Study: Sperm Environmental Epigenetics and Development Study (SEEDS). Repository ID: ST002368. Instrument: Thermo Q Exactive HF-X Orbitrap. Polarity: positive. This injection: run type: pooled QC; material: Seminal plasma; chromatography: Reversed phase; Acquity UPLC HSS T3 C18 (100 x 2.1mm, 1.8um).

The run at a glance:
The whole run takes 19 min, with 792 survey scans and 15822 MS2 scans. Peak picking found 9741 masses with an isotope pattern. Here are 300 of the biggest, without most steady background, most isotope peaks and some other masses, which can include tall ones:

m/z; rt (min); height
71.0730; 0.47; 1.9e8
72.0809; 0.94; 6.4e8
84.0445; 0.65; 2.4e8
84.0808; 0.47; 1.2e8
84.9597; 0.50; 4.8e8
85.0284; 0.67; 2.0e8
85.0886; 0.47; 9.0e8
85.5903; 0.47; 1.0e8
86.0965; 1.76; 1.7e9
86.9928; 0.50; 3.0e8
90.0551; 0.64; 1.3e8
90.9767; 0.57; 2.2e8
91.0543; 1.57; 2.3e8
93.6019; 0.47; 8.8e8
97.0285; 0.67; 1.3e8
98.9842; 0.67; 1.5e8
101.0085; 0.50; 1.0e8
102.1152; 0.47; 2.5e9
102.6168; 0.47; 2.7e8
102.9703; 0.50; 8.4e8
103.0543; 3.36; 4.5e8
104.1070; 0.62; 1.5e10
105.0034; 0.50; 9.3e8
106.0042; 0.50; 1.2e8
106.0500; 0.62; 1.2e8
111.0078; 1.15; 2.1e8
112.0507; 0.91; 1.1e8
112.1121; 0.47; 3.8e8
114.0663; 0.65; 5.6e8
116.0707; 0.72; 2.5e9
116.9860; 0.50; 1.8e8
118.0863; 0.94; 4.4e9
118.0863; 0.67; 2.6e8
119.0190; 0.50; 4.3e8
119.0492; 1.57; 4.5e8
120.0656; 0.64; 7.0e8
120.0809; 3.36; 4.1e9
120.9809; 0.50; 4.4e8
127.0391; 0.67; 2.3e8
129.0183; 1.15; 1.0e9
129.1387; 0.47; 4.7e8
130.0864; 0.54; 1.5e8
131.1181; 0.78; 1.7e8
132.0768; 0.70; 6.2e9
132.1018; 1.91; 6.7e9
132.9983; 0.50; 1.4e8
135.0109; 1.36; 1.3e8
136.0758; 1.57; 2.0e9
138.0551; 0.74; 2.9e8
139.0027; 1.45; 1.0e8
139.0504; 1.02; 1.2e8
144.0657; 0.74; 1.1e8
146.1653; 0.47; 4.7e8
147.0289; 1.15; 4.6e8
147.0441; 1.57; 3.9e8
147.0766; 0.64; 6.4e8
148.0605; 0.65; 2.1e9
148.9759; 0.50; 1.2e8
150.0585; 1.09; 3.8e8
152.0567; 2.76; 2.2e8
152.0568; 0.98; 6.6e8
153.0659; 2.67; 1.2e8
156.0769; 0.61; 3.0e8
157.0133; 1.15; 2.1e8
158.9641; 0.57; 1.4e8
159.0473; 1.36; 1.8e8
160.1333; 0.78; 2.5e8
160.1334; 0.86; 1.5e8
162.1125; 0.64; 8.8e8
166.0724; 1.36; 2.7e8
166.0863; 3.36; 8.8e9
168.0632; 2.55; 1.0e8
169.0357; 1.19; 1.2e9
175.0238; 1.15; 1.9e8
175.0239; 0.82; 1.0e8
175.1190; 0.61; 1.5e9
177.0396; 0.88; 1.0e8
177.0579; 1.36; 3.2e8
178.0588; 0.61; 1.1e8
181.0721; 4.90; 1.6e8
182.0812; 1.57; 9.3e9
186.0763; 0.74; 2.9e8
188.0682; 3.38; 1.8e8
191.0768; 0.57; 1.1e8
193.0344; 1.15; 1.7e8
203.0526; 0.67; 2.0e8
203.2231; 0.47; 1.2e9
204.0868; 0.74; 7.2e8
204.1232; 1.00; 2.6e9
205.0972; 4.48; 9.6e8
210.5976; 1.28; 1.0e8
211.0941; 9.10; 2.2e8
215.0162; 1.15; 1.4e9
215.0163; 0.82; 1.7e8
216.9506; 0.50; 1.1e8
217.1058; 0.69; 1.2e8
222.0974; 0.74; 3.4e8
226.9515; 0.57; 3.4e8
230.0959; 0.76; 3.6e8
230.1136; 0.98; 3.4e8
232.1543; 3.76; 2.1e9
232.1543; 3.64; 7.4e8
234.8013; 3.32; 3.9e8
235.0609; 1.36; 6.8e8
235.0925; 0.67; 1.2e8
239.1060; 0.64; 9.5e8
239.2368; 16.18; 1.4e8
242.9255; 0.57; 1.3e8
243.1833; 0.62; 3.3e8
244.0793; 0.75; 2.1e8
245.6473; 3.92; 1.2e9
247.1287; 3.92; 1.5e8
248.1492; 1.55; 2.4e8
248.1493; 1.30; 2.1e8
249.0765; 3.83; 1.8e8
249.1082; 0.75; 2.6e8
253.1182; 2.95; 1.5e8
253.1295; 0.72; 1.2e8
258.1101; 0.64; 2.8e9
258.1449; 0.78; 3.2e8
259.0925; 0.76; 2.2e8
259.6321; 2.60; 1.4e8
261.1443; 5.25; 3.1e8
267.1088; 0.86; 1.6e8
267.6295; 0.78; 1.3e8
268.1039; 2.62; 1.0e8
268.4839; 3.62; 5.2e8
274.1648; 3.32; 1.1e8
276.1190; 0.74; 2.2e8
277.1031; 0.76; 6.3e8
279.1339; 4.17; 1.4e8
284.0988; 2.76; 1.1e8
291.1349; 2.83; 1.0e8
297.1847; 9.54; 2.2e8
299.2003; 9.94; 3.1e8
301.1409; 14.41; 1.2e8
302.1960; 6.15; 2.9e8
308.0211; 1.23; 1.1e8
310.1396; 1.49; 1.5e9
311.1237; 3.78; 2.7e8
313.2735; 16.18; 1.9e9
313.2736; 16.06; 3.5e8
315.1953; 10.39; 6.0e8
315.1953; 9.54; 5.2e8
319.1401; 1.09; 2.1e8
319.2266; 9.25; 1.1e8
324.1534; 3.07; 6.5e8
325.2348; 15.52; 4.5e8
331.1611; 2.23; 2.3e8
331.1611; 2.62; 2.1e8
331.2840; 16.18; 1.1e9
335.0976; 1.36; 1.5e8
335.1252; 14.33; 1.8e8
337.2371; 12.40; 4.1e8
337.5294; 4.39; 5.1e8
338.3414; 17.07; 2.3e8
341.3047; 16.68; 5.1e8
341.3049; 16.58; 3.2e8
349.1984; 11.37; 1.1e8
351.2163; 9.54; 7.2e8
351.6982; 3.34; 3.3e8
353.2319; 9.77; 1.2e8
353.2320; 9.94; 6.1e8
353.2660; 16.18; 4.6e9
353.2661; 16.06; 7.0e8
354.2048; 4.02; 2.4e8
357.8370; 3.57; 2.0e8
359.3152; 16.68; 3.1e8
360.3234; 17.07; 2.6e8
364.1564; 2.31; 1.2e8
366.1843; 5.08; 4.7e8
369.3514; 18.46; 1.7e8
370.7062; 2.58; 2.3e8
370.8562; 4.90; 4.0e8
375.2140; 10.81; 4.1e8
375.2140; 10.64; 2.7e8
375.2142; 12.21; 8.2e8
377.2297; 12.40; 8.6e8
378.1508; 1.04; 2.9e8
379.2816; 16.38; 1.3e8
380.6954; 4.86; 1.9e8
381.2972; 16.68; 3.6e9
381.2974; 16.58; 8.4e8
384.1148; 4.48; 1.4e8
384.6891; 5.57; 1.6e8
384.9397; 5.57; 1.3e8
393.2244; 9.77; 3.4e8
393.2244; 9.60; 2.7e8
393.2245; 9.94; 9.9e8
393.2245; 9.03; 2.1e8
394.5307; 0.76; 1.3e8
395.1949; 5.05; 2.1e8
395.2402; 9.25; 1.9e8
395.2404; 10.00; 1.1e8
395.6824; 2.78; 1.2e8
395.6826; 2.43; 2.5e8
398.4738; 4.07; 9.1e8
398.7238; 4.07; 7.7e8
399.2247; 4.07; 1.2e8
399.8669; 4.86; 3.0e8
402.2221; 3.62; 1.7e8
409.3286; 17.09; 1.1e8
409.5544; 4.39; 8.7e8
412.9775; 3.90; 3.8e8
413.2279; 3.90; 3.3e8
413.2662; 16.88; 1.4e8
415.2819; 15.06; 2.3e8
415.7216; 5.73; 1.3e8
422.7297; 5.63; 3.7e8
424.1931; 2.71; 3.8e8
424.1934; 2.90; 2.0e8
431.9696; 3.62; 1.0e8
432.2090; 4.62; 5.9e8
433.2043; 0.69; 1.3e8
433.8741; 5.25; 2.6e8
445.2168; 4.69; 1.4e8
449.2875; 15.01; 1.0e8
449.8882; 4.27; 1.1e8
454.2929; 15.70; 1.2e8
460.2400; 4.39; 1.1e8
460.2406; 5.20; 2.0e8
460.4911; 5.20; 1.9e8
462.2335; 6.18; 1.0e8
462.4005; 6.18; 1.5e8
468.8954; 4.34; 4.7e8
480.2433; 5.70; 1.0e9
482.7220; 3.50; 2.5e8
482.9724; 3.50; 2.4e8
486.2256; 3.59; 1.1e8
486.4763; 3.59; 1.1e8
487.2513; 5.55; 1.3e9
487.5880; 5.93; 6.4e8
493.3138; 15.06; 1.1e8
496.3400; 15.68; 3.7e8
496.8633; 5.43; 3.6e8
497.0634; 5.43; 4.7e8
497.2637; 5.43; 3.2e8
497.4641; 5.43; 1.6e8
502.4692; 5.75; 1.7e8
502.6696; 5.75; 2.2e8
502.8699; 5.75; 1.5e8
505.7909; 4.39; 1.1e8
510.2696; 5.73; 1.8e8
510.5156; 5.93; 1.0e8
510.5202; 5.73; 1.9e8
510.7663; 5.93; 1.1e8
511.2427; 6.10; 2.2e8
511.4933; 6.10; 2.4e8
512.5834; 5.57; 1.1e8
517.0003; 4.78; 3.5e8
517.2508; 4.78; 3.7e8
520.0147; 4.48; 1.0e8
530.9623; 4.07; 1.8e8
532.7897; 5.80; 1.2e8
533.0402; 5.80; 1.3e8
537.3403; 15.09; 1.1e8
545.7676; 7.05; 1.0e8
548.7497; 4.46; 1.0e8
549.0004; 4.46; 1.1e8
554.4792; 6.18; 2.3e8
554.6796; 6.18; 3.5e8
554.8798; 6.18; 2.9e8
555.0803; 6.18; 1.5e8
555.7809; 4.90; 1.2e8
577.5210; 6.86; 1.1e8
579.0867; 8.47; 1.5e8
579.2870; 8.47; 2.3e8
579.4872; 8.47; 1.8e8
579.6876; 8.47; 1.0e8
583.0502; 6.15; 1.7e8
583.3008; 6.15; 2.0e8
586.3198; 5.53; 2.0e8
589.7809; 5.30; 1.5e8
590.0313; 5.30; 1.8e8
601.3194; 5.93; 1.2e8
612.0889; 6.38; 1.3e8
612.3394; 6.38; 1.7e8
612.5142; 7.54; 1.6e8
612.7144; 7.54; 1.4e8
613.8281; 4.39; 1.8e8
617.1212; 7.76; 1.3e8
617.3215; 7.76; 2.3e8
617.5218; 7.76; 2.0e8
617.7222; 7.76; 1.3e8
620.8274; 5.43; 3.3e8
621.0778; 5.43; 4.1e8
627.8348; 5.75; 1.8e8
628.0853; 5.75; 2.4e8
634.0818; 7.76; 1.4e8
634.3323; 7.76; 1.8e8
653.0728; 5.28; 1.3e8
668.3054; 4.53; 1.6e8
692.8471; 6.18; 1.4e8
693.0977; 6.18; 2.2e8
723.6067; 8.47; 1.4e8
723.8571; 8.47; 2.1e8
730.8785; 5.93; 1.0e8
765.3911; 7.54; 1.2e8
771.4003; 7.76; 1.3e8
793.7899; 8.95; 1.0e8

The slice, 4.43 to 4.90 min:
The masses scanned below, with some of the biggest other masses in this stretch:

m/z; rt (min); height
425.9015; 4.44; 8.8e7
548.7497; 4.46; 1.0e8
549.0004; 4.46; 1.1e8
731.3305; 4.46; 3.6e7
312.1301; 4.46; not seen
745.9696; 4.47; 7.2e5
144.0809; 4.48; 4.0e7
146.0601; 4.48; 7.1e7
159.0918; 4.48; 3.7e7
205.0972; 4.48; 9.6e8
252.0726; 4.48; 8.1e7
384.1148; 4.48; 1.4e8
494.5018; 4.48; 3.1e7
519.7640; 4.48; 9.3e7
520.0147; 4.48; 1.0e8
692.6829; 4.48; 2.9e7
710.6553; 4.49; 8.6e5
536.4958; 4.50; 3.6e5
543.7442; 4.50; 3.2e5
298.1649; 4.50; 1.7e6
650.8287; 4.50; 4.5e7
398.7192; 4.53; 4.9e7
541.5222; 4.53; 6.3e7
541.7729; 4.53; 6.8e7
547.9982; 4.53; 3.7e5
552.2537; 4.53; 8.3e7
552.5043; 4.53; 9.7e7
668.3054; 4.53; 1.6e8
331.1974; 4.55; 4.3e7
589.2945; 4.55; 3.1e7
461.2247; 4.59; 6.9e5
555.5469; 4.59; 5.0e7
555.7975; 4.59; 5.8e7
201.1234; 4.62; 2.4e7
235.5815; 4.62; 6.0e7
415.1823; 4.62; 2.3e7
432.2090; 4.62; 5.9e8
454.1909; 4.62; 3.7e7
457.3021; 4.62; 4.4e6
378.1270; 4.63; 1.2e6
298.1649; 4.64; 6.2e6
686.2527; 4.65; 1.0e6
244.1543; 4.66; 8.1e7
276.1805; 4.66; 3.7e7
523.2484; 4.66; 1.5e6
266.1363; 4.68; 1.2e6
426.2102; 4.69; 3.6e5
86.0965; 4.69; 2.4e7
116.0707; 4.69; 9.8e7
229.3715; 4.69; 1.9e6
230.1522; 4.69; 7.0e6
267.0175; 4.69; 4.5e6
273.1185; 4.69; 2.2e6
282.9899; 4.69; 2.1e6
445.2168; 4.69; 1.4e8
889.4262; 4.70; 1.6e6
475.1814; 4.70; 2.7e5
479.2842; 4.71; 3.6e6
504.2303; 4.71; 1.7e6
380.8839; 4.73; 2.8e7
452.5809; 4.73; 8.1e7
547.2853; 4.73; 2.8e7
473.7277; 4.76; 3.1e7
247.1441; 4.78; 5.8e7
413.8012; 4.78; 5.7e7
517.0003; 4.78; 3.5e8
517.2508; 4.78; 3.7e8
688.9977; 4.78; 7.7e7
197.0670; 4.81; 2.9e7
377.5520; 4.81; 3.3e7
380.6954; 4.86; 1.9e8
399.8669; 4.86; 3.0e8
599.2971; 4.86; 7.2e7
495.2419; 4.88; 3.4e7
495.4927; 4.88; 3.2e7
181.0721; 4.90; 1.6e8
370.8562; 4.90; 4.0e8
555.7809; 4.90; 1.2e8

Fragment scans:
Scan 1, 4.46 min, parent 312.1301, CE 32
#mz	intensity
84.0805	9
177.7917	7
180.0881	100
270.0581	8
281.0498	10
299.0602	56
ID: Likely siloxane background ion.

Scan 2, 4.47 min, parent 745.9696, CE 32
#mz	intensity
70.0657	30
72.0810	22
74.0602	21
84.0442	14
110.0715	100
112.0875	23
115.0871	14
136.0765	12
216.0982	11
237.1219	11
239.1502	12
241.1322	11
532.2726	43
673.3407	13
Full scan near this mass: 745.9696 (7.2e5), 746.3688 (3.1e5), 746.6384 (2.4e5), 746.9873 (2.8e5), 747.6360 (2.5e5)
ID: Fragments with one fitting formula: 115.0871 C5H11N2O+, 110.0715 C5H8N3+, 84.0442 C4H6NO+, 74.0602 C3H8NO+, 72.0810 C4H10N+, 70.0657 C4H8N+. Commonly read as 110.0715 (histidine immonium), 70.0657 (proline immonium), though other structures fit. The spectrum may be mixed.

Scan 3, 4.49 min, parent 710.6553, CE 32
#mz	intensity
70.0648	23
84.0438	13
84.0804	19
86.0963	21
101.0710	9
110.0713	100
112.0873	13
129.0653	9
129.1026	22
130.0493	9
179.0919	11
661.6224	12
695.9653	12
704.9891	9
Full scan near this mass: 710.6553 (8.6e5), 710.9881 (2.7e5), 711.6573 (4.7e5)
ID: Fragments with one fitting formula: 129.1026 C6H13N2O+, 112.0873 C5H10N3+, 110.0713 C5H8N3+, 101.0710 C4H9N2O+, 86.0963 C5H12N+, 84.0804 C5H10N+, 70.0648 C4H8N+. Commonly read as 110.0713 (histidine immonium), 86.0963 (leucine or isoleucine immonium), 84.0804 (lysine or pipecolate immonium), though other structures fit. Tentative formulas, best first: C46H84N3O2+ 0.48.

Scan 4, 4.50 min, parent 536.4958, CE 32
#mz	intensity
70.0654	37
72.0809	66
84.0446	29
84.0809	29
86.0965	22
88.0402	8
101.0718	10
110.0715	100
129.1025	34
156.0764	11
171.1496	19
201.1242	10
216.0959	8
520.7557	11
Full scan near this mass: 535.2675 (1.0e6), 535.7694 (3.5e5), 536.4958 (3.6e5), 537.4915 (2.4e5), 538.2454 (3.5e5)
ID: Fragments with one fitting formula: 171.1496 C9H19N2O+, 156.0764 C6H10N3O2+, 129.1025 C6H13N2O+, 110.0715 C5H8N3+, 86.0965 C5H12N+, 84.0809 C5H10N+, 84.0446 C4H6NO+, 72.0809 C4H10N+, 70.0654 C4H8N+. Commonly read as 110.0715 (histidine immonium), 86.0965 (leucine or isoleucine immonium), 84.0809 (lysine or pipecolate immonium), though other structures fit.

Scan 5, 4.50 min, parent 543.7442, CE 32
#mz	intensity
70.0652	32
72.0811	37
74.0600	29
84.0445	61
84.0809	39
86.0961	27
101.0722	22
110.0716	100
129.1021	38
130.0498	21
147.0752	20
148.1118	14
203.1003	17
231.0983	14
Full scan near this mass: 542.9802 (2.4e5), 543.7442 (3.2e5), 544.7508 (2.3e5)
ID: Fragments with one fitting formula: 148.1118 C10H14N+, 130.0498 C5H8NO3+, 129.1021 C6H13N2O+, 110.0716 C5H8N3+, 86.0961 C5H12N+, 84.0809 C5H10N+, 84.0445 C4H6NO+, 74.0600 C3H8NO+, 72.0811 C4H10N+, 70.0652 C4H8N+. Commonly read as 110.0716 (histidine immonium), 86.0961 (leucine or isoleucine immonium), 84.0809 (lysine or pipecolate immonium), though other structures fit.

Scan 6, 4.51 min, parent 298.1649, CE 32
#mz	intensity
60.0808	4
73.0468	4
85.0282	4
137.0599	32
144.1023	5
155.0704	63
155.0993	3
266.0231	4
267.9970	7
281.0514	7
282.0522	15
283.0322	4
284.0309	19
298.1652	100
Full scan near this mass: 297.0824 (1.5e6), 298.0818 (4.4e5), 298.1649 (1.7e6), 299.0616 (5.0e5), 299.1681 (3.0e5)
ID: The ion is C15H24NO5+. This scan alone may not settle the call.
Annotated peaks:
  298.1652 precursor
  155.0704 C8H11O3+
  144.1023 C7H14NO2+
  137.0599 C8H9O2+
  85.0282 C4H5O2+
  60.0808 C3H10N+

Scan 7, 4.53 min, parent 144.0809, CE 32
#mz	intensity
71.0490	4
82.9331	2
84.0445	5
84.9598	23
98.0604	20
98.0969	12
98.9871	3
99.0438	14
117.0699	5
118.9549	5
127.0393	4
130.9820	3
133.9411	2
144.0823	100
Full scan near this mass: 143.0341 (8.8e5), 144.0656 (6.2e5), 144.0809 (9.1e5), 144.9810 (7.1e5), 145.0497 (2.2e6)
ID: The ion is C10H10N+. This scan alone may not settle the call. The spectrum may be mixed.

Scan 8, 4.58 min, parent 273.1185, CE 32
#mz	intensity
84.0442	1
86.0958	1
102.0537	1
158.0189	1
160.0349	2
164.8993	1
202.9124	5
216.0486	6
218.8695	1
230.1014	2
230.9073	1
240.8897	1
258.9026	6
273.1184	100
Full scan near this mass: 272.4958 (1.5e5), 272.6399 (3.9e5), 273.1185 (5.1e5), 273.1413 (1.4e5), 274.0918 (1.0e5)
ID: Fragments with one fitting formula: 84.0442 C4H6NO+. Commonly read as 84.0442 (glutamate or glutamine fragment), though other structures fit. The spectrum may be mixed.

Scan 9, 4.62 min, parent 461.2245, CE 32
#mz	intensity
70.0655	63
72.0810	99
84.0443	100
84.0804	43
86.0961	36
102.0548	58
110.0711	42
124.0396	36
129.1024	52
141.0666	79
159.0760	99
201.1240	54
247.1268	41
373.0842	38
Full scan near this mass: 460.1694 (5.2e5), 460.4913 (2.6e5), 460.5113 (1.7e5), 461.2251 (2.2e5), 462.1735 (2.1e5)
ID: Fragments with one fitting formula: 159.0760 C6H11N2O3+, 141.0666 C6H9N2O2+, 129.1024 C6H13N2O+, 124.0396 C6H6NO2+, 110.0711 C5H8N3+, 102.0548 C4H8NO2+, 86.0961 C5H12N+, 84.0804 C5H10N+, 84.0443 C4H6NO+, 72.0810 C4H10N+, 70.0655 C4H8N+. Commonly read as 110.0711 (histidine immonium), 86.0961 (leucine or isoleucine immonium), 84.0804 (lysine or pipecolate immonium), though other structures fit. The spectrum may be mixed.

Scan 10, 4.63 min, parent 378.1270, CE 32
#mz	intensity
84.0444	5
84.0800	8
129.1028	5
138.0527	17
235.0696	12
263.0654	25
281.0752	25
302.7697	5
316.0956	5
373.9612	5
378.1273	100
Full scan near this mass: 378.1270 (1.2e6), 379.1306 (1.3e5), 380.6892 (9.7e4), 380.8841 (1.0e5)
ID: C15H21N3NaO7+; most likely C15H21N3O7 as [M+Na]+. No structure assigned.
Annotated peaks:
  378.1273 precursor
  281.0752 C10H14N2NaO6+ loss of C5H7NO
  235.0696 C9H12N2NaO4+
  138.0527 C5H9NNaO2+
  129.1028 C6H13N2O+
  84.0800 C5H10N+
  84.0444 C4H6NO+
Candidates for C15H21N3O7 [M+Na]+, with the chance of each:
  O=C(O)CCC(NC(=O)C1CCC(=O)N1)C(=O)N1CCCC1C(=O)O (in silico): 20%
  not listed: 80%

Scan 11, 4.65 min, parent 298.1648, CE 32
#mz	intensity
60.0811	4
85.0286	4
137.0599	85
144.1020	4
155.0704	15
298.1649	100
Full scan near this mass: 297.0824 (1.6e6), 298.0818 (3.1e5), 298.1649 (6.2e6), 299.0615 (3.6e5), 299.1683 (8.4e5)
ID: The ion is C15H24NO5+.
Annotated peaks:
  298.1649 precursor
  155.0704 C8H11O3+
  144.1020 C7H14NO2+
  137.0599 C8H9O2+
  85.0286 C4H5O2+
  60.0811 C3H10N+

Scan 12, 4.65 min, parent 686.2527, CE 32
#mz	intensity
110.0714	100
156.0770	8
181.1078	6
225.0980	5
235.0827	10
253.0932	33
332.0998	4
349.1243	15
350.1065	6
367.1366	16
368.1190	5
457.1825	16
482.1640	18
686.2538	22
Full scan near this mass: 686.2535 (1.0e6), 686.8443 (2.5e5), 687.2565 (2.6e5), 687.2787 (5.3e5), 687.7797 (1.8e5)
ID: C29H36N9O11+; most likely C29H35N9O11 as [M+H]+. No structure assigned. Likely class: Polypeptides.
Annotated peaks:
  686.2538 precursor
  482.1640 C18H24N7O9+
  367.1366 C14H19N6O6+
  350.1065 C9H16N7O8+
  349.1243 C13H21N2O9+
  253.0932 C10H13N4O4+
  235.0827 C10H11N4O3+
  156.0770 C6H10N3O2+
  110.0714 C5H8N3+
Candidates for C29H35N9O11 [M+H]+, with the chance of each:
  NC(=O)CC(N)C(=O)NC(CC(=O)O)C(=O)NC(Cc1cnc[nH]1)C(=O)NC(CC(=O)O)C(=O)NC(Cc1c[nH]c2ccccc12)C(=O)O (in silico): 11%
  not listed: 89%

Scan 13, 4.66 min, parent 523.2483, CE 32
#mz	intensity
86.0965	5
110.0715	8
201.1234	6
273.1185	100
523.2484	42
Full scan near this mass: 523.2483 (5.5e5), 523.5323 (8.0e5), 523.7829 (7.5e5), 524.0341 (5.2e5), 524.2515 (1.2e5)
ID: Tentative composition C21H36N6NaO8+. This ion alone may not settle the call. The spectrum may be mixed.
Annotated peaks:
  523.2484 precursor
  201.1234 C9H17N2O3+
  110.0715 C5H8N3+
  86.0965 C5H12N+

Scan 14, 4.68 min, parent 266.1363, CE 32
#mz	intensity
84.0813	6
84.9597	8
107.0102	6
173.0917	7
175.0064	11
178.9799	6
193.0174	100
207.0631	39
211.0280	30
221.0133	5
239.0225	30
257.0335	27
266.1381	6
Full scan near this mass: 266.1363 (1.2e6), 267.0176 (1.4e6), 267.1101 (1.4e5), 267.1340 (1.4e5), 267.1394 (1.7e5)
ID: The ion is C12H21NNaO4+. This ion alone may not settle the call. Much of the strong signal is not assigned to this ion.

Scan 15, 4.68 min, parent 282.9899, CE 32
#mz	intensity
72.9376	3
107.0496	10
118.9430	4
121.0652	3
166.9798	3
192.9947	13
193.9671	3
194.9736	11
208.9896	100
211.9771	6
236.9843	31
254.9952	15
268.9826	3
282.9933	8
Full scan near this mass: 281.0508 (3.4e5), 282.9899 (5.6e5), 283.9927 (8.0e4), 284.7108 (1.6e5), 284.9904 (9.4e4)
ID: Neutral losses: CO to 254.9952, CH2O2 to 236.9843, C2H2O3 to 208.9896.

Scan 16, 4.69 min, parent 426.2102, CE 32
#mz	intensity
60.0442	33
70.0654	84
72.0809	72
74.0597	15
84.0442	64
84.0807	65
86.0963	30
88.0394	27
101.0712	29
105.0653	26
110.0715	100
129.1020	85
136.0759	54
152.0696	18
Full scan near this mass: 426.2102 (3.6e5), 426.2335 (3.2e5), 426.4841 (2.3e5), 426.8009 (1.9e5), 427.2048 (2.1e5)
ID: Fragments with one fitting formula: 136.0759 C8H10NO+, 129.1020 C6H13N2O+, 110.0715 C5H8N3+, 105.0653 C3H9N2O2+, 101.0712 C4H9N2O+, 88.0394 C3H6NO2+, 86.0963 C5H12N+, 84.0807 C5H10N+, 84.0442 C4H6NO+, 74.0597 C3H8NO+, 72.0809 C4H10N+, 70.0654 C4H8N+, 60.0442 C2H6NO+. Commonly read as 136.0759 (tyrosine immonium), 110.0715 (histidine immonium), 86.0963 (leucine or isoleucine immonium), though other structures fit. The spectrum may be mixed.

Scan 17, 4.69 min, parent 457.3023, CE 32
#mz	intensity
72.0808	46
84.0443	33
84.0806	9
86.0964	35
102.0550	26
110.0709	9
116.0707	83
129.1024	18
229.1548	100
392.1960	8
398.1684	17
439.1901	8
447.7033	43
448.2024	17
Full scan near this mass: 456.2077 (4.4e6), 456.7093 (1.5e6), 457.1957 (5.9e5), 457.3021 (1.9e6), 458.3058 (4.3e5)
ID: Tentative composition C22H41N4O6+. The spectrum may be mixed.
Annotated peaks:
  229.1548 C11H21N2O3+
  129.1024 C6H13N2O+
  116.0707 C5H10NO2+
  110.0709 C5H8N3+
  102.0550 C4H8NO2+
  86.0964 C5H12N+
  84.0806 C5H10N+
  84.0443 C4H6NO+
  72.0808 C4H10N+

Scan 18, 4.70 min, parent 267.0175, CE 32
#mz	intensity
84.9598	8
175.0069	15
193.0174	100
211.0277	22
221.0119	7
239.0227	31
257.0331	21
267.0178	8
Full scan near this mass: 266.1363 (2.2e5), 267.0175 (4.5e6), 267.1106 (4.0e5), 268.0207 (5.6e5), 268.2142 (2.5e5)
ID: Likely metal adduct ion.

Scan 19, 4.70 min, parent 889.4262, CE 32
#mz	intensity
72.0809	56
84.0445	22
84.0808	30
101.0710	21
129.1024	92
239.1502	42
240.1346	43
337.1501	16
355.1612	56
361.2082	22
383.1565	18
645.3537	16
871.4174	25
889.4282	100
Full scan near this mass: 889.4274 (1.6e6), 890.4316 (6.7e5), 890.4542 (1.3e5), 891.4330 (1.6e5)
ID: C36H61N10O16+; most likely C36H60N10O16 as [M+H]+. No structure assigned. Likely class: Carboxylic acids and derivatives.
Annotated peaks:
  889.4282 precursor
  871.4174 C36H59N10O15+ loss of H2O
  361.2082 C15H29N4O6+
  240.1346 C11H18N3O3+
  239.1502 C11H19N4O2+
  129.1024 C6H13N2O+
  101.0710 C4H9N2O+
  84.0808 C5H10N+
  84.0445 C4H6NO+
  72.0809 C4H10N+

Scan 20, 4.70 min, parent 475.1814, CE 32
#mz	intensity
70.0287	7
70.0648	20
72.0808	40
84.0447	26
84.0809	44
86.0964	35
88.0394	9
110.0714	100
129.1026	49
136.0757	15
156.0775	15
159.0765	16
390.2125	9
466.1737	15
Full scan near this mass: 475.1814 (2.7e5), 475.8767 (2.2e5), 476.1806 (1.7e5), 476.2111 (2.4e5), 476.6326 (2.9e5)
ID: Fragments with one fitting formula: 159.0765 C6H11N2O3+, 136.0757 C8H10NO+, 129.1026 C6H13N2O+, 110.0714 C5H8N3+, 88.0394 C3H6NO2+, 86.0964 C5H12N+, 84.0809 C5H10N+, 84.0447 C4H6NO+, 72.0808 C4H10N+, 70.0648 C4H8N+, 70.0287 C3H4NO+. Commonly read as 136.0757 (tyrosine immonium), 110.0714 (histidine immonium), 86.0964 (leucine or isoleucine immonium), though other structures fit. The spectrum may be mixed.

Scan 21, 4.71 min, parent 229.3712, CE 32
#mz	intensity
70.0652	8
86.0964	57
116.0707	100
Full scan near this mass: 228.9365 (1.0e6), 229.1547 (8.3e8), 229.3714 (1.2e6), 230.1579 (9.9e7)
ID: Unknown. The spectrum may be mixed.

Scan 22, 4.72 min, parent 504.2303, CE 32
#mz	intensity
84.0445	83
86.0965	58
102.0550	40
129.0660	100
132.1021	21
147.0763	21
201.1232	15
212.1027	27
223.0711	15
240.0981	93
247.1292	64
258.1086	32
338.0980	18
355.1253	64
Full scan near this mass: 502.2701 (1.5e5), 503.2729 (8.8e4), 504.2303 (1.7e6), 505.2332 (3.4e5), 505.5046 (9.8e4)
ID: C20H34N5O10+; most likely C20H33N5O10 as [M+H]+. No structure assigned. Likely class: Polypeptides.
Annotated peaks:
  355.1253 C14H19N4O7+
  258.1086 C10H16N3O5+
  247.1292 C10H19N2O5+
  240.0981 C10H14N3O4+
  223.0711 C10H11N2O4+
  212.1027 C9H14N3O3+
  201.1232 C9H17N2O3+
  147.0763 C5H11N2O3+
  132.1021 C6H14NO2+
  129.0660 C5H9N2O2+
  102.0550 C4H8NO2+
  86.0965 C5H12N+
  84.0445 C4H6NO+

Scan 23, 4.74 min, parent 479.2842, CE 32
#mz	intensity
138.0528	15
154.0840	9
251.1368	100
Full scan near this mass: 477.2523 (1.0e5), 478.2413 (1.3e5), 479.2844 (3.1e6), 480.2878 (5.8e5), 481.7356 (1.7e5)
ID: The ion is C22H40N4NaO6+. Likely class: Carboxylic acids and derivatives.
Annotated peaks:
  251.1368 C11H20N2NaO3+
  154.0840 C6H13NNaO2+
  138.0528 C5H9NNaO2+

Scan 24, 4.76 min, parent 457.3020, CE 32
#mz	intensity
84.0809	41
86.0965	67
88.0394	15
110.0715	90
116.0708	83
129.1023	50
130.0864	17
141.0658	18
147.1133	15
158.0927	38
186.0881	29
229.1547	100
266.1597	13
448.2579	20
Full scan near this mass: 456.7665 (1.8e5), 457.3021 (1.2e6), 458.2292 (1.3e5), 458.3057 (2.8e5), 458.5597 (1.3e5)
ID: Tentative composition C22H41N4O6+.
Annotated peaks:
  266.1597 C11H24NO6+
  229.1547 C11H21N2O3+
  186.0881 C7H12N3O3+
  158.0927 C6H12N3O2+
  147.1133 C6H15N2O2+
  141.0658 C6H9N2O2+
  130.0864 C6H12NO2+
  129.1023 C6H13N2O+
  116.0708 C5H10NO2+
  110.0715 C5H8N3+
  88.0394 C3H6NO2+
  86.0965 C5H12N+
  84.0809 C5H10N+

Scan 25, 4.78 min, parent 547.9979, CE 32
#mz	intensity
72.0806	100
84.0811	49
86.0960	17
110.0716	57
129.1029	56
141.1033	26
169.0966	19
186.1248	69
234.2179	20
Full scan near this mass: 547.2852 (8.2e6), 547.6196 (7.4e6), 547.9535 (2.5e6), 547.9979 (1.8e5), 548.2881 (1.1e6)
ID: Fragments with one fitting formula: 129.1029 C6H13N2O+, 110.0716 C5H8N3+, 86.0960 C5H12N+, 84.0811 C5H10N+, 72.0806 C4H10N+. Commonly read as 110.0716 (histidine immonium), 86.0960 (leucine or isoleucine immonium), 84.0811 (lysine or pipecolate immonium), though other structures fit. The spectrum may be mixed.

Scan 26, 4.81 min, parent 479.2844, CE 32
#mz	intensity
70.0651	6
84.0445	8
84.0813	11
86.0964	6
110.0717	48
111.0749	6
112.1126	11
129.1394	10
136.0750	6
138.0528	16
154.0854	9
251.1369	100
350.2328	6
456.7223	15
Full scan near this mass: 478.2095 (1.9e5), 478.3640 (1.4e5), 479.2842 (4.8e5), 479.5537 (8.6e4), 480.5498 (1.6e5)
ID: Tentative composition C22H40N4NaO6+. This ion alone may not settle the call.
Annotated peaks:
  350.2328 C20H32NO4+
  251.1369 C11H20N2NaO3+
  138.0528 C5H9NNaO2+
  136.0750 C8H10NO+
  129.1394 C7H17N2+
  112.1126 C7H14N+
  110.0717 C5H8N3+
  86.0964 C5H12N+
  84.0813 C5H10N+
  84.0445 C4H6NO+
  70.0651 C4H8N+

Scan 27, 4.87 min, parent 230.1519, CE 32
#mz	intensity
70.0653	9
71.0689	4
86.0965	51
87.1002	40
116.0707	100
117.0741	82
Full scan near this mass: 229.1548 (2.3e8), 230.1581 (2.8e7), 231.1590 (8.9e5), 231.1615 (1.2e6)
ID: Fragments with one fitting formula: 116.0707 C5H10NO2+, 86.0965 C5H12N+, 70.0653 C4H8N+. Commonly read as 86.0965 (leucine or isoleucine immonium), though other structures fit. The spectrum may be mixed.

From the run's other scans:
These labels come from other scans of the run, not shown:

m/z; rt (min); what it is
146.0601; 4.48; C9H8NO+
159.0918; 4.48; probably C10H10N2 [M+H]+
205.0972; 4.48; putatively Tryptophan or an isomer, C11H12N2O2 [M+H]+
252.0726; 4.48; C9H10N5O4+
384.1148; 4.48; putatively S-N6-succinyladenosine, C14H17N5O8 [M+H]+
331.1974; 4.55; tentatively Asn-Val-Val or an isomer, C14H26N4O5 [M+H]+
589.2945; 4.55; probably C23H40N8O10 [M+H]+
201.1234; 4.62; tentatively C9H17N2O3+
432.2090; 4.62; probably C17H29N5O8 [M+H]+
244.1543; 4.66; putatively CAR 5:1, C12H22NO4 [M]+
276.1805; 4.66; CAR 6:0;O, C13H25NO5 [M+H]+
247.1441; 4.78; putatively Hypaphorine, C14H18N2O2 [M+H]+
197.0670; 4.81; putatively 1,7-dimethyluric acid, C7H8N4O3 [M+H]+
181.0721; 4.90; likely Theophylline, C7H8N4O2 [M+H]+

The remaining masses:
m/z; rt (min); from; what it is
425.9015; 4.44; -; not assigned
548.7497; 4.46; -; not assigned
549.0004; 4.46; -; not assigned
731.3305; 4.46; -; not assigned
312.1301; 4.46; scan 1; probably a siloxane background ion (not in the survey scan, so doubtful)
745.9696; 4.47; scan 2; not assigned
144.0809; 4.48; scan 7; probably C10H10N+ (the spectrum may be mixed)
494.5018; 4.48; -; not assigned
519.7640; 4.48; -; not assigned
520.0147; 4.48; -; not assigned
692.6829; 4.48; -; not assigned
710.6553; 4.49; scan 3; not assigned
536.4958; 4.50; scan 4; not assigned
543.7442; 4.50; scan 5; not assigned
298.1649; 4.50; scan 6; probably C15H24NO5+
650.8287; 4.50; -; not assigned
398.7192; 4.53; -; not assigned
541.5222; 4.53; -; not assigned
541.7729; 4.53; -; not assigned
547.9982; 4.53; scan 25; not assigned
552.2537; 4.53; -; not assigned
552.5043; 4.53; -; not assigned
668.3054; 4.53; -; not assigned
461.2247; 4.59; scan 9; not assigned
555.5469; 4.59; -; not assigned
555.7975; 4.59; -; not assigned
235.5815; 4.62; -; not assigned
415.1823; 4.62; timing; probably [M+H-NH3]+ of the molecule that gives 432.2090 (C17H29N5O8)
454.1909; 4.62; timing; probably [M+Na]+ of the molecule that gives 432.2090 (C17H29N5O8)
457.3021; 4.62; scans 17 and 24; tentatively C22H41N4O6+ (the spectrum may be mixed)
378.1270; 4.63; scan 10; probably C15H21N3O7 [M+Na]+
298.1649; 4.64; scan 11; C15H24NO5+
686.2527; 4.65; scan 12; probably C29H35N9O11 [M+H]+
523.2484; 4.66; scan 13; tentatively C21H36N6NaO8+ (the spectrum may be mixed)
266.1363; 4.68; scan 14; probably C12H21NNaO4+ (the spectrum may be mixed)
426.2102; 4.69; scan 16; not assigned
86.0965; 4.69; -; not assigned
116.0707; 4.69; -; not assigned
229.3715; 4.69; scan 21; not assigned
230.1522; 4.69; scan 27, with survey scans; probably an isotope peak of 229.1547
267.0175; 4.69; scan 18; probably a metal adduct ion
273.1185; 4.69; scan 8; not assigned
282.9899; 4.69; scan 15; not assigned
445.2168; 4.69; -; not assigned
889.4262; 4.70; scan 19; probably C36H60N10O16 [M+H]+
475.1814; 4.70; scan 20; not assigned
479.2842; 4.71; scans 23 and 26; C22H40N4NaO6+
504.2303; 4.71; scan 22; probably C20H33N5O10 [M+H]+
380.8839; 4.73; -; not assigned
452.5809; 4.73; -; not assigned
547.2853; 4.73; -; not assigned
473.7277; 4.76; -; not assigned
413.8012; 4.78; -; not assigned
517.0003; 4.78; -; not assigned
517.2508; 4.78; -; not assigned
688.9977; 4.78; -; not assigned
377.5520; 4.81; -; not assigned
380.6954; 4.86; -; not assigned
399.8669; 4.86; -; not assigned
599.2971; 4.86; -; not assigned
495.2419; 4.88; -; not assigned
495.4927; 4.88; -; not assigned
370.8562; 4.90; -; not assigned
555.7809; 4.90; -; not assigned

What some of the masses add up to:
- At 4.62 min, 3 masses probably come from one molecule, C17H29N5O8: 432.2090 [M+H]+, 454.1909 [M+Na]+ and 415.1823 [M+H-NH3]+.